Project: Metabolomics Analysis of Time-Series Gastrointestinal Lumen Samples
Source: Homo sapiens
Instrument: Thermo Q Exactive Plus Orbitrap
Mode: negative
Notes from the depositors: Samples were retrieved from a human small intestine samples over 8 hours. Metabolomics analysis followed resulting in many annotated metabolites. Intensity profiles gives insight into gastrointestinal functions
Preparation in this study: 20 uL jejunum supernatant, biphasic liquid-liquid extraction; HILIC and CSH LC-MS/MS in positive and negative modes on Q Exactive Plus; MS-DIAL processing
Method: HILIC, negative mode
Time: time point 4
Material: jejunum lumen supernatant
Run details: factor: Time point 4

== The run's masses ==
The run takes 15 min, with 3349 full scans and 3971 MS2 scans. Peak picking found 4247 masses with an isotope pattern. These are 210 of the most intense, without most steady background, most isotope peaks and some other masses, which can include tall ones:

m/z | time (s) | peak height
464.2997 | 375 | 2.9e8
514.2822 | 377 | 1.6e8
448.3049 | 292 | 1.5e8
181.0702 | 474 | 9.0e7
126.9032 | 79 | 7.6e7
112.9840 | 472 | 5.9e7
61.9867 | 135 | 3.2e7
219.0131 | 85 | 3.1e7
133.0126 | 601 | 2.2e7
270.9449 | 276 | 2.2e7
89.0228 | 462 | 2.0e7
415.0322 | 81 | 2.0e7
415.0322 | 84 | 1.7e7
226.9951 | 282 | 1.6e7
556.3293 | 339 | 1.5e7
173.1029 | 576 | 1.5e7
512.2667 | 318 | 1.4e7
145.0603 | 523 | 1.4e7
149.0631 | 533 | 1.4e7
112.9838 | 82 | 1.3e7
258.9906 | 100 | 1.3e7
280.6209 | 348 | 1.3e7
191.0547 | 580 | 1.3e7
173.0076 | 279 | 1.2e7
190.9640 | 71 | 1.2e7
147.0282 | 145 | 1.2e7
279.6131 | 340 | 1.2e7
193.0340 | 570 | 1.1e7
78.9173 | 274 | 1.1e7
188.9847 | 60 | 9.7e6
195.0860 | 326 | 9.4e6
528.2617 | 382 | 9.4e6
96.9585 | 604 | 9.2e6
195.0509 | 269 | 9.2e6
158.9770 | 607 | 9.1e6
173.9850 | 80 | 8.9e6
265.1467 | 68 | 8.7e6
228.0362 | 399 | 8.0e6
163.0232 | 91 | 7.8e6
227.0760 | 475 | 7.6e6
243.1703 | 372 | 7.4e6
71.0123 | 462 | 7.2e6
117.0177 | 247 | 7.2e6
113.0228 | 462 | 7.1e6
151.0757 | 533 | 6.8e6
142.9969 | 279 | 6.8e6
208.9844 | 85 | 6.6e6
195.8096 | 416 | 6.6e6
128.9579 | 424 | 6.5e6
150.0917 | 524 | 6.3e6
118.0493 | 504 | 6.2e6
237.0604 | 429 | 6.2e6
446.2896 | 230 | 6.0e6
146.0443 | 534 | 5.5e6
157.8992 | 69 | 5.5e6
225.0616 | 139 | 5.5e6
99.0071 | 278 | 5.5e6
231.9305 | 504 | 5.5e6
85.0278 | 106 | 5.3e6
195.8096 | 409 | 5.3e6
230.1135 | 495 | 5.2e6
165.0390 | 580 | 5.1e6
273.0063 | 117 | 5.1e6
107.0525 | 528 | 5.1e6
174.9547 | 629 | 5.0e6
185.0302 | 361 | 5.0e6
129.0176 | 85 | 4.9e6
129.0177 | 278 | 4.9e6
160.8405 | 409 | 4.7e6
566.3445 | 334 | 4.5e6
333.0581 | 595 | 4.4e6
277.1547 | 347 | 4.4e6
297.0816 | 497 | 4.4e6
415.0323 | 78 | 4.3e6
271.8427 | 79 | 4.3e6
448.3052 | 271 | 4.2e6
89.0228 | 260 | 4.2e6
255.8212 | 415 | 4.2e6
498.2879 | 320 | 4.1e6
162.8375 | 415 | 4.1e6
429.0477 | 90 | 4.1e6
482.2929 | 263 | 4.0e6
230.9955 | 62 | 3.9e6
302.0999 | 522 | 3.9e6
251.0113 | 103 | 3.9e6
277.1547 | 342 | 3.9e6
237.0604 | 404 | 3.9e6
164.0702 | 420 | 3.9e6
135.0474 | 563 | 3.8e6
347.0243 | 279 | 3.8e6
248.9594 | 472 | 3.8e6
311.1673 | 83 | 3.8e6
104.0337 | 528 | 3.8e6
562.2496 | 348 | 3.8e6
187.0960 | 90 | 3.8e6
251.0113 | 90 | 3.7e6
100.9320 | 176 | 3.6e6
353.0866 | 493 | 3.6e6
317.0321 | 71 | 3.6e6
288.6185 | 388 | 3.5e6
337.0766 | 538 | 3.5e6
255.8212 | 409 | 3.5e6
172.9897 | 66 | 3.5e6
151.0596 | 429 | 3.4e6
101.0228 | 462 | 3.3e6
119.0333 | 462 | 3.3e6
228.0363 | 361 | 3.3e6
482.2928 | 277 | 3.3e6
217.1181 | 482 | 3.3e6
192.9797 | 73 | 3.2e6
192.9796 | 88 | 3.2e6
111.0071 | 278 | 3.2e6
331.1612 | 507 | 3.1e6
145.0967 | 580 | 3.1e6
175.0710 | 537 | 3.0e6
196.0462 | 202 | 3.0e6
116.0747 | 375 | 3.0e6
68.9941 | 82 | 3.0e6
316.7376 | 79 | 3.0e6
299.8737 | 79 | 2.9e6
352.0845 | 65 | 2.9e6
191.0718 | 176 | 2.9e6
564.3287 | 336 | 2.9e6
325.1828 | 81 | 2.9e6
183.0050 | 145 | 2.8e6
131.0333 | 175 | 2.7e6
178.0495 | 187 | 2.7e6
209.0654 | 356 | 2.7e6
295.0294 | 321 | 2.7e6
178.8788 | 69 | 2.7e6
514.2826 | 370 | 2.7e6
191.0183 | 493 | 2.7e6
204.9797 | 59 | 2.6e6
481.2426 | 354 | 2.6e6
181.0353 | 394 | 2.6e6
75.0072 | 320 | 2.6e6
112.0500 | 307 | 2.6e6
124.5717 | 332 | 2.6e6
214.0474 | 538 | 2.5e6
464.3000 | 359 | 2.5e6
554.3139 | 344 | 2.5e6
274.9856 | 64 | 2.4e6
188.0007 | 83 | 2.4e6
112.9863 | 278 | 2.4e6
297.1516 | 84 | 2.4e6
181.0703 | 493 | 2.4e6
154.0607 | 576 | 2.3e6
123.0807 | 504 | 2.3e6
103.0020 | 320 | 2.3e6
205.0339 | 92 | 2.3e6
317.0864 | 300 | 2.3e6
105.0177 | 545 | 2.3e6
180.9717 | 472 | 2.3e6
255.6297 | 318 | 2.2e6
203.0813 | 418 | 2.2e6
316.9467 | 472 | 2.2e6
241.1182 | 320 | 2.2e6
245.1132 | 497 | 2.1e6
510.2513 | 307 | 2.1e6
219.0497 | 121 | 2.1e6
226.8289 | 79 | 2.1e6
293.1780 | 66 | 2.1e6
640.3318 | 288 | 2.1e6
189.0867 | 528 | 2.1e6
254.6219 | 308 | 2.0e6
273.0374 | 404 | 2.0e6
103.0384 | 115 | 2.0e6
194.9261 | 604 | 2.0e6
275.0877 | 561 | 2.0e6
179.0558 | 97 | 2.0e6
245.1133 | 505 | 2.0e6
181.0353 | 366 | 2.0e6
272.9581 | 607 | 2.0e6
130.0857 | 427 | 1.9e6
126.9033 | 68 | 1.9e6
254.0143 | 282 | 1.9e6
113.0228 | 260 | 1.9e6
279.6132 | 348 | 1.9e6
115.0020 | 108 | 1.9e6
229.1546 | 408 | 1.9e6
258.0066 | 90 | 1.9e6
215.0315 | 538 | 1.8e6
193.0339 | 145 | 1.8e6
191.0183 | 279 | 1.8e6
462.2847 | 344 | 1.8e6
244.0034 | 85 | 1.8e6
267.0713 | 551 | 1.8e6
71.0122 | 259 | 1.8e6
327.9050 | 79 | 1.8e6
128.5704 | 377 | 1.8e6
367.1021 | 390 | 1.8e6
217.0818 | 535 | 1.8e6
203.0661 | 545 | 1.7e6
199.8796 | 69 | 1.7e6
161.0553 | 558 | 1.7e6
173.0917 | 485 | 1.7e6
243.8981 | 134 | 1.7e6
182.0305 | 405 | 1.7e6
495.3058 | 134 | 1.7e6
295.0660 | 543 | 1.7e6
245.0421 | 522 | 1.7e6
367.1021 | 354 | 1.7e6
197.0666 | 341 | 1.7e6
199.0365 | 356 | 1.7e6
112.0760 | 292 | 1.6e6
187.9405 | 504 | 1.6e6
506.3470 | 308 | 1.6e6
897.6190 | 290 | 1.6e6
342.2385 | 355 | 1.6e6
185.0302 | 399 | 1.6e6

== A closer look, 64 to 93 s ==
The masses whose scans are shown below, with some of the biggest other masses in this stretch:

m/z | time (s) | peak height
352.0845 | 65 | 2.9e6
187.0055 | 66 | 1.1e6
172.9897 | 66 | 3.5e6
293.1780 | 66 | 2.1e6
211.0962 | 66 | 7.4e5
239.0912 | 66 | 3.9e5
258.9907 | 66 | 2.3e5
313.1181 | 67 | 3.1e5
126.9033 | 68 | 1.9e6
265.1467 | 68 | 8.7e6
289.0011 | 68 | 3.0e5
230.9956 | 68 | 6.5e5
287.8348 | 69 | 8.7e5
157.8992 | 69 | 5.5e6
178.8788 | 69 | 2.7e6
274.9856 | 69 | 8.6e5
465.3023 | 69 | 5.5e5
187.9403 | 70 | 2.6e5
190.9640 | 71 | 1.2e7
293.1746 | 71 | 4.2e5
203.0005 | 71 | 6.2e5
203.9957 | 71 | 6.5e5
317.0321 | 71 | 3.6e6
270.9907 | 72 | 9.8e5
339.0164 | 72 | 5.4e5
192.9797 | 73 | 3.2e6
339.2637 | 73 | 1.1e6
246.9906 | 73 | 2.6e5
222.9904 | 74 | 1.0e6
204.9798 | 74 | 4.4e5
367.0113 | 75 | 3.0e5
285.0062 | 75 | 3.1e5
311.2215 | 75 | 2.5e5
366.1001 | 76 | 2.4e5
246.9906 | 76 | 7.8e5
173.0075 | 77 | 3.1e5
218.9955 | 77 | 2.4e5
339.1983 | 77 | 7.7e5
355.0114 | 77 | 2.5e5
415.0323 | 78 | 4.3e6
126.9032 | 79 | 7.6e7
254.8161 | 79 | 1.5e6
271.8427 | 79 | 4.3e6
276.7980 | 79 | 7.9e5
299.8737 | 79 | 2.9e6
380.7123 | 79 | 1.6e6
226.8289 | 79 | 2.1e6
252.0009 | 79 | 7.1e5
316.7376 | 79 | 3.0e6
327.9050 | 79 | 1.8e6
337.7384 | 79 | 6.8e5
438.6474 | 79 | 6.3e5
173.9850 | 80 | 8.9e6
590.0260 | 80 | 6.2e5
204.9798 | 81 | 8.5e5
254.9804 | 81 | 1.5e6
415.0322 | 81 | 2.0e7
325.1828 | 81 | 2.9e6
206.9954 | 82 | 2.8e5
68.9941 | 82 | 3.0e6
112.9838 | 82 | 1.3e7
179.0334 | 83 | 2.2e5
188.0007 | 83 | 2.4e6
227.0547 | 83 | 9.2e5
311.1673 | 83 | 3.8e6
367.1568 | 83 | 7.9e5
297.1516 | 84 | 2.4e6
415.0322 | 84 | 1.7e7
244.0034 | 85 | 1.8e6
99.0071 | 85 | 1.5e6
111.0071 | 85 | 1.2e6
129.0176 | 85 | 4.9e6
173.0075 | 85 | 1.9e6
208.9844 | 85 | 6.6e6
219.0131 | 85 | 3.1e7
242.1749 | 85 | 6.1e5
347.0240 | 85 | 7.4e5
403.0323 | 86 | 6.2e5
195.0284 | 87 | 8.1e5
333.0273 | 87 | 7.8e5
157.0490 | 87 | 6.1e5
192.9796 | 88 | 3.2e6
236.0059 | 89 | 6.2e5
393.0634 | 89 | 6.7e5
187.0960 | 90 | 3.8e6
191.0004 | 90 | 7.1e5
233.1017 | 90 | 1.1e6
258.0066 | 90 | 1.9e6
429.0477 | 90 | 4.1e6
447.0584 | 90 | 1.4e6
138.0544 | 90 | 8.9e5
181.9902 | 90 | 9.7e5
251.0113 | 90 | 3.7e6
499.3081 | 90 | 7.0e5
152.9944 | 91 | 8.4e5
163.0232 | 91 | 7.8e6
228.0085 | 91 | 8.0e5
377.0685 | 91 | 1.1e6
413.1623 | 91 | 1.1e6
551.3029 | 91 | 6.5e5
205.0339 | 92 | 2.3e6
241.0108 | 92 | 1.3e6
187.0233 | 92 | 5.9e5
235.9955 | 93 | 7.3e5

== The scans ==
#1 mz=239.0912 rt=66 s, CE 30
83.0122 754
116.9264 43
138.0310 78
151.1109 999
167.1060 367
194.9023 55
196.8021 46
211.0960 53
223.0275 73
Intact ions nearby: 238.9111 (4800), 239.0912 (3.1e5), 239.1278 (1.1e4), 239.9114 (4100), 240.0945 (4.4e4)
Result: Likely formula C12H16O5 ([M-H]-, ion C12H15O5-).
Peaks: 83.0122: C4H3O2-; 151.1109: C10H15O- loss of C2O4; 167.1060: C10H15O2- loss of C2O3; 211.0960: C11H15O4- loss of CO

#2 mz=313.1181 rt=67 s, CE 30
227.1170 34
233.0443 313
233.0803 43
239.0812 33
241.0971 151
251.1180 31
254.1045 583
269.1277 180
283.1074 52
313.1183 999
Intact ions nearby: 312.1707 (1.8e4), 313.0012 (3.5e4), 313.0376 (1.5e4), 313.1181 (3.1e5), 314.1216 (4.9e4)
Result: Ion formula C17H17N2O4-; adduct and structure open.
Peaks: 227.1170: C14H15N2O- loss of C3H2O3; 233.0803: C13H13O4- loss of C4H4N2; 239.0812: C14H11N2O2- loss of C3H6O2; 241.0971: C14H13N2O2- loss of C3H4O2; 251.1180: C16H15N2O- loss of CH2O3; 269.1277: C16H17N2O2- loss of CO2; 283.1074: C16H15N2O3- loss of CH2O; 313.1183: precursor
Possible structures for C17H18N2O4 [M-H]- (probability): COc1ccc2[nH]c3c(c2c1)CCN1C(=O)CC(C(=O)O)C31C (in silico), p=7%; C=CC1=C(C)C(=Cc2[nH]c(C=O)c(CCC(=O)O)c2C)NC1=O, p=5%; CCC1=C(C)C(=O)n2c1cc1c(C)c(CC(=O)O)c(C)n1c2=O, p=3%; not listed, p=85%

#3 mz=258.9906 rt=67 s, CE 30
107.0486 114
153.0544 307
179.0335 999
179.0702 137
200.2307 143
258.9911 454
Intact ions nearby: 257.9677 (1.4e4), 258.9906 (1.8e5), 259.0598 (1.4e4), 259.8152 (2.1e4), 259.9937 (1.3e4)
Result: Likely formula C9H8O7S ([M-H]-, ion C9H7O7S-).
Peaks: 107.0486: C7H7O-; 179.0335: C9H7O4- loss of SO3; 258.9911: precursor

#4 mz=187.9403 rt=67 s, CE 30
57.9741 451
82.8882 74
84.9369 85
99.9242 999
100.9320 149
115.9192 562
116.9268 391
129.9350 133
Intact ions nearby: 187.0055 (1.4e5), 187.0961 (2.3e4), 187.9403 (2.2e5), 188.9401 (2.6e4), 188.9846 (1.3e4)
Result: Likely inorganic or metal-containing ion.

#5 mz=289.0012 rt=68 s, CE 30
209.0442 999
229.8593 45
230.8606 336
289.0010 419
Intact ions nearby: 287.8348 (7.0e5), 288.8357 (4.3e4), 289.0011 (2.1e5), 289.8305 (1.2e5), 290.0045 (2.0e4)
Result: Likely formula C10H10O8S ([M-H]-, ion C10H9O8S-). This scan alone may not settle the call.
Peaks: 209.0442: C10H9O5- loss of SO3; 289.0010: precursor

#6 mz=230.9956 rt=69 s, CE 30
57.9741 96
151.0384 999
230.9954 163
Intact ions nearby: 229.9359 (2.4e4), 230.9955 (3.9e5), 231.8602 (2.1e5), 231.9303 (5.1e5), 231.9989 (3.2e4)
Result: Likely formula C8H8O6S ([M-H]-, ion C8H7O6S-).
Peaks: 151.0384: C8H7O3- loss of SO3; 230.9954: precursor

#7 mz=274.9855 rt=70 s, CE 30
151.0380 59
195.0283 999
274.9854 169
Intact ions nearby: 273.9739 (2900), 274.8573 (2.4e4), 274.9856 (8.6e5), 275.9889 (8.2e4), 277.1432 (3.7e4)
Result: Likely formula C9H8O8S ([M-H]-, ion C9H7O8S-).
Peaks: 151.0380: C8H7O3-; 195.0283: C9H7O5- loss of SO3; 274.9854: precursor
Possible structures for C9H8O8S [M-H]- (probability): 3-[4-hydroxy-3-(sulfooxy)phenyl]-2-oxopropanoic acid, O=C(O)C(=O)Cc1ccc(O)c(OS(=O)(=O)O)c1, p=13%; 3-(4,5-dihydroxy-2-sulfooxyphenyl)prop-2-enoic acid, O=C(O)C=Cc1cc(O)c(O)cc1OS(=O)(=O)O, p=3%; not listed, p=84%

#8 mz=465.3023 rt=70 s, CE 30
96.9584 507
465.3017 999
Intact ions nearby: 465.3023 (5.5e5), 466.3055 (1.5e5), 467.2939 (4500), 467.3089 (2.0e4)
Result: Ion formula C27H45O4S-; adduct and structure open. Likely class: Steroids and steroid derivatives.
Peaks: 96.9584: HO4S-; 465.3017: precursor

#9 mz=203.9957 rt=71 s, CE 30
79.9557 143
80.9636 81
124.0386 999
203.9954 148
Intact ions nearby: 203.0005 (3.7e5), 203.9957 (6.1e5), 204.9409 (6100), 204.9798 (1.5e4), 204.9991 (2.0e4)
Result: Likely formula C6H7NO5S ([M-H]-, ion C6H6NO5S-). Likely class: Organic sulfuric acids and derivatives.
Peaks: 80.9636: HO3S-; 124.0386: C6H6NO2- loss of SO3; 203.9954: precursor
Possible structures for C6H7NO5S [M-H]- (probability): (3-amino-5-hydroxyphenyl) hydrogen sulfate, Nc1cc(O)cc(OS(=O)(=O)O)c1, p=10%; not listed, p=90%

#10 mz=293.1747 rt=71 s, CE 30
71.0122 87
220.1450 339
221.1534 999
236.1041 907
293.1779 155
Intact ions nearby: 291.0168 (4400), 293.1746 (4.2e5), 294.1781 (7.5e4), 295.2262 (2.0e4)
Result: Ion formula C17H25O4-; adduct and structure open.
Peaks: 71.0122: C3H3O2-; 221.1534: C14H21O2- loss of C3H4O2

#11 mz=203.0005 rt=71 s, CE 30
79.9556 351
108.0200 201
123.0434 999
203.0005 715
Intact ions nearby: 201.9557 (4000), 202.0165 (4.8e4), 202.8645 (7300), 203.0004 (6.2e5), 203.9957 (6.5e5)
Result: Likely formula C7H8O5S ([M-H]-, ion C7H7O5S-). Likely class: Organic sulfuric acids and derivatives.
Peaks: 123.0434: C7H7O2- loss of SO3; 203.0005: precursor
Possible structures for C7H8O5S [M-H]- (probability): 2-Methoxyphenol sulfate, COc1ccccc1OS(=O)(=O)O, p=26%; 3-Methoxyphenol sulfate, COc1cccc(OS(=O)(=O)O)c1, p=7%; not listed, p=67%

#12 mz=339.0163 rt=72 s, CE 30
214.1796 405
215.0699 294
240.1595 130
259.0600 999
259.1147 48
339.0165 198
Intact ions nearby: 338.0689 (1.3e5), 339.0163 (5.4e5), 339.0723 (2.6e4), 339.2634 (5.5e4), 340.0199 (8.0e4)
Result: Likely formula C14H12O8S ([M-H]-, ion C14H11O8S-).
Peaks: 215.0699: C13H11O3-; 259.0600: C14H11O5- loss of SO3; 339.0165: precursor
Possible structures for C14H12O8S [M-H]- (probability): CC1Cc2cc3cc(OS(=O)(=O)O)cc(O)c3c(O)c2C(=O)O1 (in silico), p=9%; CC(=O)c1c(C)cc2cc(C(=O)O)cc(OS(=O)(=O)O)c2c1O (in silico), p=4%; CC1Cc2cc3cc(O)cc(OS(=O)(=O)O)c3c(O)c2C(=O)O1 (in silico), p=4%; not listed, p=83%

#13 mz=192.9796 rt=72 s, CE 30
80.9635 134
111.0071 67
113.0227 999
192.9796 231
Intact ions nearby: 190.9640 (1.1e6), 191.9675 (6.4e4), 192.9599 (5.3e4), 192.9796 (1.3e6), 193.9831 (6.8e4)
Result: Ion formula probably C5H5O6S-.
Peaks: 80.9635: HO3S-; 111.0071: C5H3O3- loss of H2O3S; 113.0227: C5H5O3- loss of SO3; 192.9796: precursor

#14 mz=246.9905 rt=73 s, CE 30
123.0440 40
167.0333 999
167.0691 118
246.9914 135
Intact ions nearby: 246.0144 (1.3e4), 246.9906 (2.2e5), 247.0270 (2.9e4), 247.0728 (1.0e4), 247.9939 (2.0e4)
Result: Likely formula C8H8O7S ([M-H]-, ion C8H7O7S-).
Peaks: 123.0440: C7H7O2-; 167.0333: C8H7O4- loss of SO3; 246.9914: precursor
Possible structures for C8H8O7S [M-H]- (probability): 2-[4-hydroxy-3-(sulfooxy)phenyl]acetic acid, O=C(O)Cc1ccc(O)c(OS(=O)(=O)O)c1, p=12%; vanillic acid sulfateacid lactone, COc1cc(C(=O)O)ccc1OS(=O)(=O)O, p=7%; 4-methoxy-3-(sulfooxy)benzoic acid, COc1ccc(C(=O)O)cc1OS(=O)(=O)O, p=5%; not listed, p=76%

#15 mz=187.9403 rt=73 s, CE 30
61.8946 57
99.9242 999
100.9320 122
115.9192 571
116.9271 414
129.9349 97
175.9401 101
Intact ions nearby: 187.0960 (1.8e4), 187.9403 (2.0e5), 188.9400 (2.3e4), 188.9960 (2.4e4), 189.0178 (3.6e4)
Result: Likely inorganic or metal-containing ion.

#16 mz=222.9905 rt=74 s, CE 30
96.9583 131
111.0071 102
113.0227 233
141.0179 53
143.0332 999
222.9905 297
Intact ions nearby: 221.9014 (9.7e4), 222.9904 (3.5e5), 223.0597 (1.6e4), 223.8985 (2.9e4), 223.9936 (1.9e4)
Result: Ion formula probably C6H7O7S-.
Peaks: 96.9583: HO4S-; 111.0071: C5H3O3-; 113.0227: C5H5O3-; 141.0179: C6H5O4- loss of H2O3S; 143.0332: C6H7O4- loss of SO3; 222.9905: precursor

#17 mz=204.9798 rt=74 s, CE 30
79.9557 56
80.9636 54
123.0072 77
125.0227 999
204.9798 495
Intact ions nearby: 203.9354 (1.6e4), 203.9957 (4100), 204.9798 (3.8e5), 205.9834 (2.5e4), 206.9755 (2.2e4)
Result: Likely formula C6H6O6S ([M-H]-, ion C6H5O6S-). Likely class: Organic sulfuric acids and derivatives.
Peaks: 80.9636: HO3S-; 125.0227: C6H5O3- loss of SO3; 204.9798: precursor
Possible structures for C6H6O6S [M-H]- (probability): Pyrogallol-2-O-sulfate, O=S(=O)(O)Oc1c(O)cccc1O, p=6%; 4-hydroxycatechol sulfate, O=S(=O)(O)Oc1cc(O)ccc1O, p=6%; Pyrogallol-1-O-sulphate, O=S(=O)(O)Oc1cccc(O)c1O, p=4%; (3,4-dihydroxyphenyl) hydrogen sulfate, O=S(=O)(O)Oc1ccc(O)c(O)c1 (in silico), p=4%; not listed, p=80%

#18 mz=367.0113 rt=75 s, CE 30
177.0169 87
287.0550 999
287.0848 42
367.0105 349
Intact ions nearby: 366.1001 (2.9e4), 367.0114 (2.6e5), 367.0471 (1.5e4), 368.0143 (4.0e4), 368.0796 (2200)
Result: Likely formula C15H12O9S ([M-H]-, ion C15H11O9S-).
Peaks: 177.0169: C9H5O4-; 287.0550: C15H11O6- loss of SO3; 367.0105: precursor

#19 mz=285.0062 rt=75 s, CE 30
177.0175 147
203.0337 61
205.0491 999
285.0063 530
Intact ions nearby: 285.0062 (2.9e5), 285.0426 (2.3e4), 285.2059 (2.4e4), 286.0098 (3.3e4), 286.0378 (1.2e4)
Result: Likely formula C11H10O7S ([M-H]-, ion C11H9O7S-).
Peaks: 177.0175: C9H5O4-; 203.0337: C11H7O4- loss of H2O3S; 205.0491: C11H9O4- loss of SO3; 285.0063: precursor

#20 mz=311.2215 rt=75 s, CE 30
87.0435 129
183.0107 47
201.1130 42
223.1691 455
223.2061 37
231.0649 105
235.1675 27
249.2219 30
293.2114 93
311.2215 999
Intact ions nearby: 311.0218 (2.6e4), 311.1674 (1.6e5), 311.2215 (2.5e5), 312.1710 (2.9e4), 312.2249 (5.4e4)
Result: Ion formula C18H31O4-; adduct and structure open. Likely class: Fatty Acyls.
Peaks: 87.0435: C4H7O2-; 223.1691: C14H23O2- loss of C4H8O2; 223.2061: C15H27O- loss of C3H4O3; 235.1675: C15H23O2- loss of C3H8O2; 249.2219: C17H29O- loss of CH2O3; 293.2114: C18H29O3- loss of H2O; 311.2215: precursor

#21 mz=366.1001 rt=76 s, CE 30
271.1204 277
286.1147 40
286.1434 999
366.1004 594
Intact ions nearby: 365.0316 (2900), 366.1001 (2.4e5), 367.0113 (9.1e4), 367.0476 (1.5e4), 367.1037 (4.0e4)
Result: Likely formula C17H21NO6S ([M-H]-, ion C17H20NO6S-).
Peaks: 286.1434: C17H20NO3- loss of SO3; 366.1004: precursor

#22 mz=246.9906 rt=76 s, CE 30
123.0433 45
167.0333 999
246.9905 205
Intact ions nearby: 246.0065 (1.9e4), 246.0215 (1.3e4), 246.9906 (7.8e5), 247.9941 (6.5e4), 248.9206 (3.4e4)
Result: Likely formula C8H8O7S ([M-H]-, ion C8H7O7S-).
Peaks: 123.0433: C7H7O2-; 167.0333: C8H7O4- loss of SO3; 246.9905: precursor
Possible structures for C8H8O7S [M-H]- (probability): 2-[4-hydroxy-3-(sulfooxy)phenyl]acetic acid, O=C(O)Cc1ccc(O)c(OS(=O)(=O)O)c1, p=12%; vanillic acid sulfateacid lactone, COc1cc(C(=O)O)ccc1OS(=O)(=O)O, p=7%; 4-methoxy-3-(sulfooxy)benzoic acid, COc1ccc(C(=O)O)cc1OS(=O)(=O)O, p=5%; not listed, p=76%

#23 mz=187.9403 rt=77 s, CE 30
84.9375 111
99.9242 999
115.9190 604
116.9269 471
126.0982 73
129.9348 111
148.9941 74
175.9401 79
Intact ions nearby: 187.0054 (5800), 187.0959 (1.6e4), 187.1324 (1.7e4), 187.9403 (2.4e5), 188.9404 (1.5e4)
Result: Likely inorganic or metal-containing ion.

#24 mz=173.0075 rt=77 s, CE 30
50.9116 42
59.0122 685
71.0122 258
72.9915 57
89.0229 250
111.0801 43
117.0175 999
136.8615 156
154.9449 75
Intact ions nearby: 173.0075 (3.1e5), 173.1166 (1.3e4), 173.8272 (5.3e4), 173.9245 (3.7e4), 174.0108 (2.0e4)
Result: Likely formula C6H6O6 ([M-H]-, ion C6H5O6-). This scan alone may not settle the call.
Peaks: 59.0122: C2H3O2-; 71.0122: C3H3O2-; 72.9915: C2HO3-; 89.0229: C3H5O3- loss of C3O3; 117.0175: C4H5O4- loss of C2O2

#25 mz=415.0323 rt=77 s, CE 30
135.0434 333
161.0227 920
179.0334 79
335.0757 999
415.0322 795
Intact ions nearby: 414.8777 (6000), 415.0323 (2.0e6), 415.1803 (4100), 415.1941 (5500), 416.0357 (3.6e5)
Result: Ion formula probably C16H15O11S-.
Peaks: 135.0434: C8H7O2-; 161.0227: C9H5O3-; 179.0334: C9H7O4-; 335.0757: C16H15O8- loss of SO3; 415.0322: precursor
Possible structures for C16H16O11S [M-H]- (probability): O=C(C=Cc1ccc(O)c(O)c1)OC1CC(C(=O)O)=CC(O)C1OS(=O)(=O)O, p=27%; not listed, p=73%

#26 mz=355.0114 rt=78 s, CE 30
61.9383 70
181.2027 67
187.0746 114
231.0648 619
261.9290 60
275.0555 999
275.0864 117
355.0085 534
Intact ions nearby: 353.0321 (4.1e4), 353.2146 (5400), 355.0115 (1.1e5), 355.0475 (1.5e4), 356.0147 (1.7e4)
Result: Likely formula C14H12O9S ([M-H]-, ion C14H11O9S-).
Peaks: 187.0746: C12H11O2-; 231.0648: C13H11O4-; 275.0555: C14H11O6- loss of SO3; 355.0085: precursor

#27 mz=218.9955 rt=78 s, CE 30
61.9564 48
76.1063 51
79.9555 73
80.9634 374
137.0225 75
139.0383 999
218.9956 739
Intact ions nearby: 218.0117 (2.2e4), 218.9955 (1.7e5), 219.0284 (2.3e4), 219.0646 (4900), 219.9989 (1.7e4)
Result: Likely formula C7H8O6S ([M-H]-, ion C7H7O6S-). Likely class: Organic sulfuric acids and derivatives.
Peaks: 80.9634: HO3S-; 137.0225: C7H5O3- loss of H2O3S; 139.0383: C7H7O3- loss of SO3; 218.9956: precursor
Possible structures for C7H8O6S [M-H]- (probability): Methylpyrogallol sulfate 2, COc1cccc(OS(=O)(=O)O)c1O, p=8%; Methylpyrogallol sulfate 1, COc1cccc(O)c1OS(=O)(=O)O, p=8%; (4-hydroxy-2-methoxyphenyl) hydrogen sulfate, COc1cc(O)ccc1OS(=O)(=O)O, p=4%; 2-methylpyrogallol sulfate, COc1c(O)cccc1OS(=O)(=O)O, p=4%; not listed, p=76%

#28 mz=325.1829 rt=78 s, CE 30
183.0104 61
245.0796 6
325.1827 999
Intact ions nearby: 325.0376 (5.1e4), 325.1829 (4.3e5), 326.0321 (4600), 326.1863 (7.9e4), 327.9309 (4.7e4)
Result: Likely formula C18H30O3S ([M-H]-, ion C18H29O3S-). Likely class: Benzene and substituted derivatives. This scan alone may not settle the call.
Peaks: 183.0104: C8H7O3S-; 325.1827: precursor

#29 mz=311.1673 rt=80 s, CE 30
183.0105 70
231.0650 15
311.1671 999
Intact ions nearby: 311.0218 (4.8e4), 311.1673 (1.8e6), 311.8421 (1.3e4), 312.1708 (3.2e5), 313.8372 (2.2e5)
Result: Likely formula C17H28O3S ([M-H]-, ion C17H27O3S-). Likely class: Benzene and substituted derivatives. This scan alone may not settle the call.
Peaks: 183.0105: C8H7O3S-; 311.1671: precursor
Possible structures for C17H28O3S [M-H]- (probability): 4-undecan-2-ylbenzenesulfonic acid, CCCCCCCCCC(C)c1ccc(S(=O)(=O)O)cc1, p=17%; not listed, p=83%

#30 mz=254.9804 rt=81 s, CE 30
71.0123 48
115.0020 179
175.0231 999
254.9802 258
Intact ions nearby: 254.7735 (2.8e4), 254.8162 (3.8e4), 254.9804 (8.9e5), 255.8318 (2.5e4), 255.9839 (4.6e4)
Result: Likely formula C6H8O9S ([M-H]-, ion C6H7O9S-).
Peaks: 71.0123: C3H3O2-; 115.0020: C4H3O4-; 175.0231: C6H7O6- loss of SO3; 254.9802: precursor
Possible structures for C6H8O9S [M-H]- (probability): ascorbic acid 2-sulfate, O=C1OC(C(O)CO)C(O)=C1OS(=O)(=O)O, p=24%; Ascorbic acid 3-sulfate, O=C1OC(C(O)CO)C(OS(=O)(=O)O)=C1O, p=8%; not listed, p=68%

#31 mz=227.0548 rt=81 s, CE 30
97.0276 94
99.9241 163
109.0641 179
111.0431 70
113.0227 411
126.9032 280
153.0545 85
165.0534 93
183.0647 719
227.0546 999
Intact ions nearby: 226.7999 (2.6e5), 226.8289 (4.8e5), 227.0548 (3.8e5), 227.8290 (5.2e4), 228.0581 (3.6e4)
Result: Ion formula C10H11O6-; adduct and structure open.
Peaks: 97.0276: C5H5O2-; 109.0641: C7H9O-; 111.0431: C6H7O2-; 113.0227: C5H5O3-; 153.0545: C8H9O3- loss of C2H2O3; 165.0534: C9H9O3- loss of CH2O3; 183.0647: C9H11O4- loss of CO2; 227.0546: precursor

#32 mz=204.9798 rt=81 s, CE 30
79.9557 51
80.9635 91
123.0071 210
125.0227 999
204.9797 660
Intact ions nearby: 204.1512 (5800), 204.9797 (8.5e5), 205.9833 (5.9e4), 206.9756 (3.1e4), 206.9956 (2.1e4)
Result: Likely formula C6H6O6S ([M-H]-, ion C6H5O6S-). Likely class: Organic sulfuric acids and derivatives.
Peaks: 80.9635: HO3S-; 125.0227: C6H5O3- loss of SO3; 204.9797: precursor
Possible structures for C6H6O6S [M-H]- (probability): Pyrogallol-2-O-sulfate, O=S(=O)(O)Oc1c(O)cccc1O, p=6%; 4-hydroxycatechol sulfate, O=S(=O)(O)Oc1cc(O)ccc1O, p=6%; Pyrogallol-1-O-sulphate, O=S(=O)(O)Oc1cccc(O)c1O, p=4%; (3,4-dihydroxyphenyl) hydrogen sulfate, O=S(=O)(O)Oc1ccc(O)c(O)c1 (in silico), p=4%; not listed, p=80%

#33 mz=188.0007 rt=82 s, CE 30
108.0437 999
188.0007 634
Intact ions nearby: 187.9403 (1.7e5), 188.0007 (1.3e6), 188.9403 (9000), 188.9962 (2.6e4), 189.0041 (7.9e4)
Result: Likely formula C6H7NO4S ([M-H]-, ion C6H6NO4S-).
Peaks: 108.0437: C6H6NO- loss of SO3; 188.0007: precursor
Possible structures for C6H7NO4S [M-H]- (probability): (3-aminophenyl) hydrogen sulfate, Nc1cccc(OS(=O)(=O)O)c1, p=6%; Cc1ccc(OS(=O)(=O)O)cn1 (in silico), p=4%; 4-aminophenyl hydrogen sulfate, Nc1ccc(OS(=O)(=O)O)cc1, p=4%; not listed, p=86%

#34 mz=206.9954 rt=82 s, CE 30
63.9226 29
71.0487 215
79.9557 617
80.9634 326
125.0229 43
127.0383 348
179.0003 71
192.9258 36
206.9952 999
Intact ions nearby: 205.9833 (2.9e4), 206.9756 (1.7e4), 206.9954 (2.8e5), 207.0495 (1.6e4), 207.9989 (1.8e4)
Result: Likely formula C6H8O6S ([M-H]-, ion C6H7O6S-).
Peaks: 71.0487: C4H7O-; 80.9634: HO3S-; 125.0229: C6H5O3- loss of H2O3S; 127.0383: C6H7O3- loss of SO3; 179.0003: C5H7O5S- loss of CO; 206.9952: precursor
Possible structures for C6H8O6S [M-H]- (probability): furaneol sulfate, CC1=C(OS(=O)(=O)O)C(=O)C(C)O1, p=34%; 4.5-Dimethyl-3-hydroxy-2,5-dihydrofuran-2-one sulfate, CC1=C(OS(=O)(=O)O)C(=O)OC1C, p=5%; not listed, p=61%

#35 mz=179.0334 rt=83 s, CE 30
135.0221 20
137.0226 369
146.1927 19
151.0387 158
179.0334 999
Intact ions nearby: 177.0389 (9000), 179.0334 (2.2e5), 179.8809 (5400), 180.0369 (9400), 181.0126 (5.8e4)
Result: Likely formula C9H8O4 ([M-H]-, ion C9H7O4-).
Peaks: 137.0226: C7H5O3- loss of C2H2O; 151.0387: C8H7O3- loss of CO; 179.0334: precursor

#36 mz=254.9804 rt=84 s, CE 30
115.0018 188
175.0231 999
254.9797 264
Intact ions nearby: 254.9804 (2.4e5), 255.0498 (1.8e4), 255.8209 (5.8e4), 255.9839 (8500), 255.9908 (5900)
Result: Likely formula C6H8O9S ([M-H]-, ion C6H7O9S-).
Peaks: 115.0018: C4H3O4-; 175.0231: C6H7O6- loss of SO3; 254.9797: precursor
Possible structures for C6H8O9S [M-H]- (probability): ascorbic acid 2-sulfate, O=C1OC(C(O)CO)C(O)=C1OS(=O)(=O)O, p=24%; Ascorbic acid 3-sulfate, O=C1OC(C(O)CO)C(OS(=O)(=O)O)=C1O, p=8%; not listed, p=68%

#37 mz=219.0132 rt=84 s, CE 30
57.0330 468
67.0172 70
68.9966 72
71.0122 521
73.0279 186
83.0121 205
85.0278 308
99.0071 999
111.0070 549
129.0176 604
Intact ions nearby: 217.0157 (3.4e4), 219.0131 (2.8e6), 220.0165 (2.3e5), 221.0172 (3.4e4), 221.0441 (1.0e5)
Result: Ion formula C7H7O8-; adduct and structure open.
Peaks: 57.0330: C3H5O-; 67.0172: C4H3O-; 68.9966: C3HO2-; 71.0122: C3H3O2-; 73.0279: C3H5O2-; 83.0121: C4H3O2-; 85.0278: C4H5O2-; 99.0071: C4H3O3-; 111.0070: C5H3O3-; 129.0176: C5H5O4- loss of C2H2O4

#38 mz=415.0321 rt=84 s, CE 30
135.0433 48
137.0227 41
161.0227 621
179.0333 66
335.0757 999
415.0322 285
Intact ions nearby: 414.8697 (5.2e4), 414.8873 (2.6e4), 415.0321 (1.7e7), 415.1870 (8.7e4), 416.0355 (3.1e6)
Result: Ion formula probably C16H15O11S-.
Peaks: 135.0433: C8H7O2-; 137.0227: C7H5O3-; 161.0227: C9H5O3-; 179.0333: C9H7O4-; 335.0757: C16H15O8- loss of SO3; 415.0322: precursor
Possible structures for C16H16O11S [M-H]- (probability): O=C(C=Cc1ccc(O)c(O)c1)OC1CC(C(=O)O)=CC(O)C1OS(=O)(=O)O, p=27%; not listed, p=73%

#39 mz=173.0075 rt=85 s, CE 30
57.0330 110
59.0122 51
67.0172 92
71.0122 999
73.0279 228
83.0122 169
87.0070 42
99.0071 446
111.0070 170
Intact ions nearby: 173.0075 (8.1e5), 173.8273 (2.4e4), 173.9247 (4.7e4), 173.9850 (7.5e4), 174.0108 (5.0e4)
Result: Likely formula C6H6O6 ([M-H]-, ion C6H5O6-).
Peaks: 57.0330: C3H5O-; 59.0122: C2H3O2-; 67.0172: C4H3O-; 71.0122: C3H3O2-; 73.0279: C3H5O2- loss of C3O4; 83.0122: C4H3O2- loss of C2H2O4; 87.0070: C3H3O3- loss of C3H2O3; 99.0071: C4H3O3- loss of C2H2O3; 111.0070: C5H3O3- loss of CH2O3

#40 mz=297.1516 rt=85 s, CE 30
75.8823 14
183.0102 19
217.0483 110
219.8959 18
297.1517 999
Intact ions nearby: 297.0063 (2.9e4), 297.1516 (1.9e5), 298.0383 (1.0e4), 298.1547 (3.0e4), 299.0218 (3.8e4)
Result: Ion formula probably C16H25O3S-. This scan alone may not settle the call.

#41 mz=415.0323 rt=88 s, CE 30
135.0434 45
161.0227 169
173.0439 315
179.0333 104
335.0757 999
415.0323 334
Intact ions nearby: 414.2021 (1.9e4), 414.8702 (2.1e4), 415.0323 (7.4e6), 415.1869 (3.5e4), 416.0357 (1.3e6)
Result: Ion formula probably C16H15O11S-.
Peaks: 135.0434: C8H7O2-; 161.0227: C9H5O3-; 173.0439: C7H9O5-; 179.0333: C9H7O4-; 335.0757: C16H15O8- loss of SO3; 415.0323: precursor
Possible structures for C16H16O11S [M-H]- (probability): O=C(C=Cc1ccc(O)c(O)c1)OC1CC(C(=O)O)=CC(O)C1OS(=O)(=O)O, p=27%; not listed, p=73%

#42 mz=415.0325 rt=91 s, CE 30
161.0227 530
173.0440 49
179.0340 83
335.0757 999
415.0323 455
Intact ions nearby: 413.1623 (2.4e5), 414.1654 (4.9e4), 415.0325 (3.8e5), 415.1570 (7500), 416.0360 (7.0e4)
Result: Ion formula probably C16H15O11S-.
Peaks: 161.0227: C9H5O3-; 173.0440: C7H9O5-; 179.0340: C9H7O4-; 335.0757: C16H15O8- loss of SO3; 415.0323: precursor
Possible structures for C16H16O11S [M-H]- (probability): O=C(C=Cc1ccc(O)c(O)c1)OC1CC(C(=O)O)=CC(O)C1OS(=O)(=O)O, p=27%; not listed, p=73%

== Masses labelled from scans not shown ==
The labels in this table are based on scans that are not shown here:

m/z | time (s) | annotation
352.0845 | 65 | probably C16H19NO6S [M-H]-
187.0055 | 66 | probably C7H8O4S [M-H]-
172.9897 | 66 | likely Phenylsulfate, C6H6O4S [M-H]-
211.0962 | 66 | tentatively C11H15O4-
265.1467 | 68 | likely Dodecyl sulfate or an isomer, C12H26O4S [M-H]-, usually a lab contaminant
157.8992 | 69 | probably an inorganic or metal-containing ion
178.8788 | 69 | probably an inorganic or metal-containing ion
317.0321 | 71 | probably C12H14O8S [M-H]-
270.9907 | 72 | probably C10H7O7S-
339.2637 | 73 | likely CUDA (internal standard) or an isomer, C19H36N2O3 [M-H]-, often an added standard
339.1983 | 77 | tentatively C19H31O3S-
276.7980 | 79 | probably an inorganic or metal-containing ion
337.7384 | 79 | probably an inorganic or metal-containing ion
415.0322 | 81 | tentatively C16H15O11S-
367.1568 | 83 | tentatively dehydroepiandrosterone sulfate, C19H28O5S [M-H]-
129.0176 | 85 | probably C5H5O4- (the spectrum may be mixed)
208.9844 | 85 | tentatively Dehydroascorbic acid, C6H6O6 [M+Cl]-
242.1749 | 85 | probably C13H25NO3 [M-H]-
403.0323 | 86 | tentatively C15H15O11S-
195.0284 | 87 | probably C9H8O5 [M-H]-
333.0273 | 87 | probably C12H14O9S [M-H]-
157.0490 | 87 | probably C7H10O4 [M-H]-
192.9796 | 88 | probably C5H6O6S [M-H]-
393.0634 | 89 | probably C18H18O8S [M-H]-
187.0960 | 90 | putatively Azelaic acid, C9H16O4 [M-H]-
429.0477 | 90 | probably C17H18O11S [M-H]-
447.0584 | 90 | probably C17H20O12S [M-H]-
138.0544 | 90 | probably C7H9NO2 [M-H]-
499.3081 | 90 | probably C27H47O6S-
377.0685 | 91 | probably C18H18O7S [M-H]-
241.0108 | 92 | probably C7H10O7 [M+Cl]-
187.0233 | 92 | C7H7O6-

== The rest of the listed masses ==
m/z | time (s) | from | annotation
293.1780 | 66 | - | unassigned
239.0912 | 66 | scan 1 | probably C12H16O5 [M-H]-
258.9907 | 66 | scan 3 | probably C9H8O7S [M-H]-
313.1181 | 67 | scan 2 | C17H17N2O4-
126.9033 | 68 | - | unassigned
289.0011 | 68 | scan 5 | probably C10H10O8S [M-H]-
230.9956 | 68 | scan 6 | probably C8H8O6S [M-H]-
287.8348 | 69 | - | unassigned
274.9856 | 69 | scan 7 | probably C9H8O8S [M-H]-
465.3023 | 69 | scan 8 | C27H45O4S-
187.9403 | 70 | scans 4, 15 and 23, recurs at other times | probably an inorganic or metal-containing ion (perhaps background, or a peak's tail)
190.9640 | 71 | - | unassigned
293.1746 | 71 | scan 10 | C17H25O4-
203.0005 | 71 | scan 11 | probably C7H8O5S [M-H]-
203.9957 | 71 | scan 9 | probably C6H7NO5S [M-H]-
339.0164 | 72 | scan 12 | probably C14H12O8S [M-H]-
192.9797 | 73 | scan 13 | tentatively C5H5O6S-
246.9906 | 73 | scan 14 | probably C8H8O7S [M-H]-
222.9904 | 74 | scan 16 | tentatively C6H7O7S-
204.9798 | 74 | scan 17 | probably C6H6O6S [M-H]-
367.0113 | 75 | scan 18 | probably C15H12O9S [M-H]-
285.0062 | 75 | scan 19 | probably C11H10O7S [M-H]-
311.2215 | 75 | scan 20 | C18H31O4-
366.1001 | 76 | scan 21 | probably C17H21NO6S [M-H]-
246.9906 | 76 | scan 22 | probably C8H8O7S [M-H]-
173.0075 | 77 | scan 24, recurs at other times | probably C6H6O6 [M-H]- (perhaps background, or a peak's tail)
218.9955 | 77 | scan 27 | probably C7H8O6S [M-H]-
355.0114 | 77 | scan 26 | probably C14H12O9S [M-H]-
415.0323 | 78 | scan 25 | tentatively C16H15O11S-
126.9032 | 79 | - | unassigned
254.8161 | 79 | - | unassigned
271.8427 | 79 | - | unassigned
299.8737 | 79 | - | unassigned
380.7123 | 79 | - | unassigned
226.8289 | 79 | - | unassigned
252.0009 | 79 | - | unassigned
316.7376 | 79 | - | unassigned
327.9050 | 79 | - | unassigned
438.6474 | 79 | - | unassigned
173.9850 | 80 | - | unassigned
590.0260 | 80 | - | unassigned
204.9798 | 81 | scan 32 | probably C6H6O6S [M-H]-
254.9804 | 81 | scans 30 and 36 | probably C6H8O9S [M-H]-
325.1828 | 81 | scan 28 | probably C18H30O3S [M-H]-
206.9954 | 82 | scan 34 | probably C6H8O6S [M-H]-
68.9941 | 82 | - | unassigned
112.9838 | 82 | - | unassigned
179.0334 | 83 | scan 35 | probably C9H8O4 [M-H]-
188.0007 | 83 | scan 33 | probably C6H7NO4S [M-H]-
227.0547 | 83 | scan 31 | C10H11O6-
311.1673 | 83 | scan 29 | probably C17H28O3S [M-H]-
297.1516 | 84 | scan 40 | tentatively C16H25O3S-
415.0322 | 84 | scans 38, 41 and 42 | tentatively C16H15O11S-
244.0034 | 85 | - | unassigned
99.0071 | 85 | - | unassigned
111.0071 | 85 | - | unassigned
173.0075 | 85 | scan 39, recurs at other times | probably C6H6O6 [M-H]- (perhaps background, or a peak's tail)
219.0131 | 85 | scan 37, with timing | probably [M+HCOO]- of the molecule that gives 208.9844 (tentatively Dehydroascorbic acid)
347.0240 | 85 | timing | probably [2M-H]- of the molecule that gives 208.9844 (tentatively Dehydroascorbic acid)
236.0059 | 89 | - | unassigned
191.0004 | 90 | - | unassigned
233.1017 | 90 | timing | probably [M+HCOO]- of the molecule that gives 187.0960 (putatively Azelaic acid)
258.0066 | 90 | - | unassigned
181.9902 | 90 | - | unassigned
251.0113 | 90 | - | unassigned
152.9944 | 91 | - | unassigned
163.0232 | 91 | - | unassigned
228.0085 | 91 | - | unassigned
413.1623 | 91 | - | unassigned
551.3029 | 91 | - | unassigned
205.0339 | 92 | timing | probably [M-H]- of the molecule that gives 241.0108 (C7H10O7)
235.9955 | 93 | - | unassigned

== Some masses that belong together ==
- At 85 s, 3 masses probably come from one molecule, tentatively Dehydroascorbic acid (C6H6O6): 208.9844 [M+Cl]-, 219.0131 [M+HCOO]- and 347.0240 [2M-H]-.
- At 90 s, 2 masses probably come from one molecule, putatively Azelaic acid (C9H16O4): 187.0960 [M-H]- and 233.1017 [M+HCOO]-.
- At 92 s, 2 masses probably come from one molecule, C7H10O7: 241.0108 [M+Cl]- and 205.0339 [M-H]-.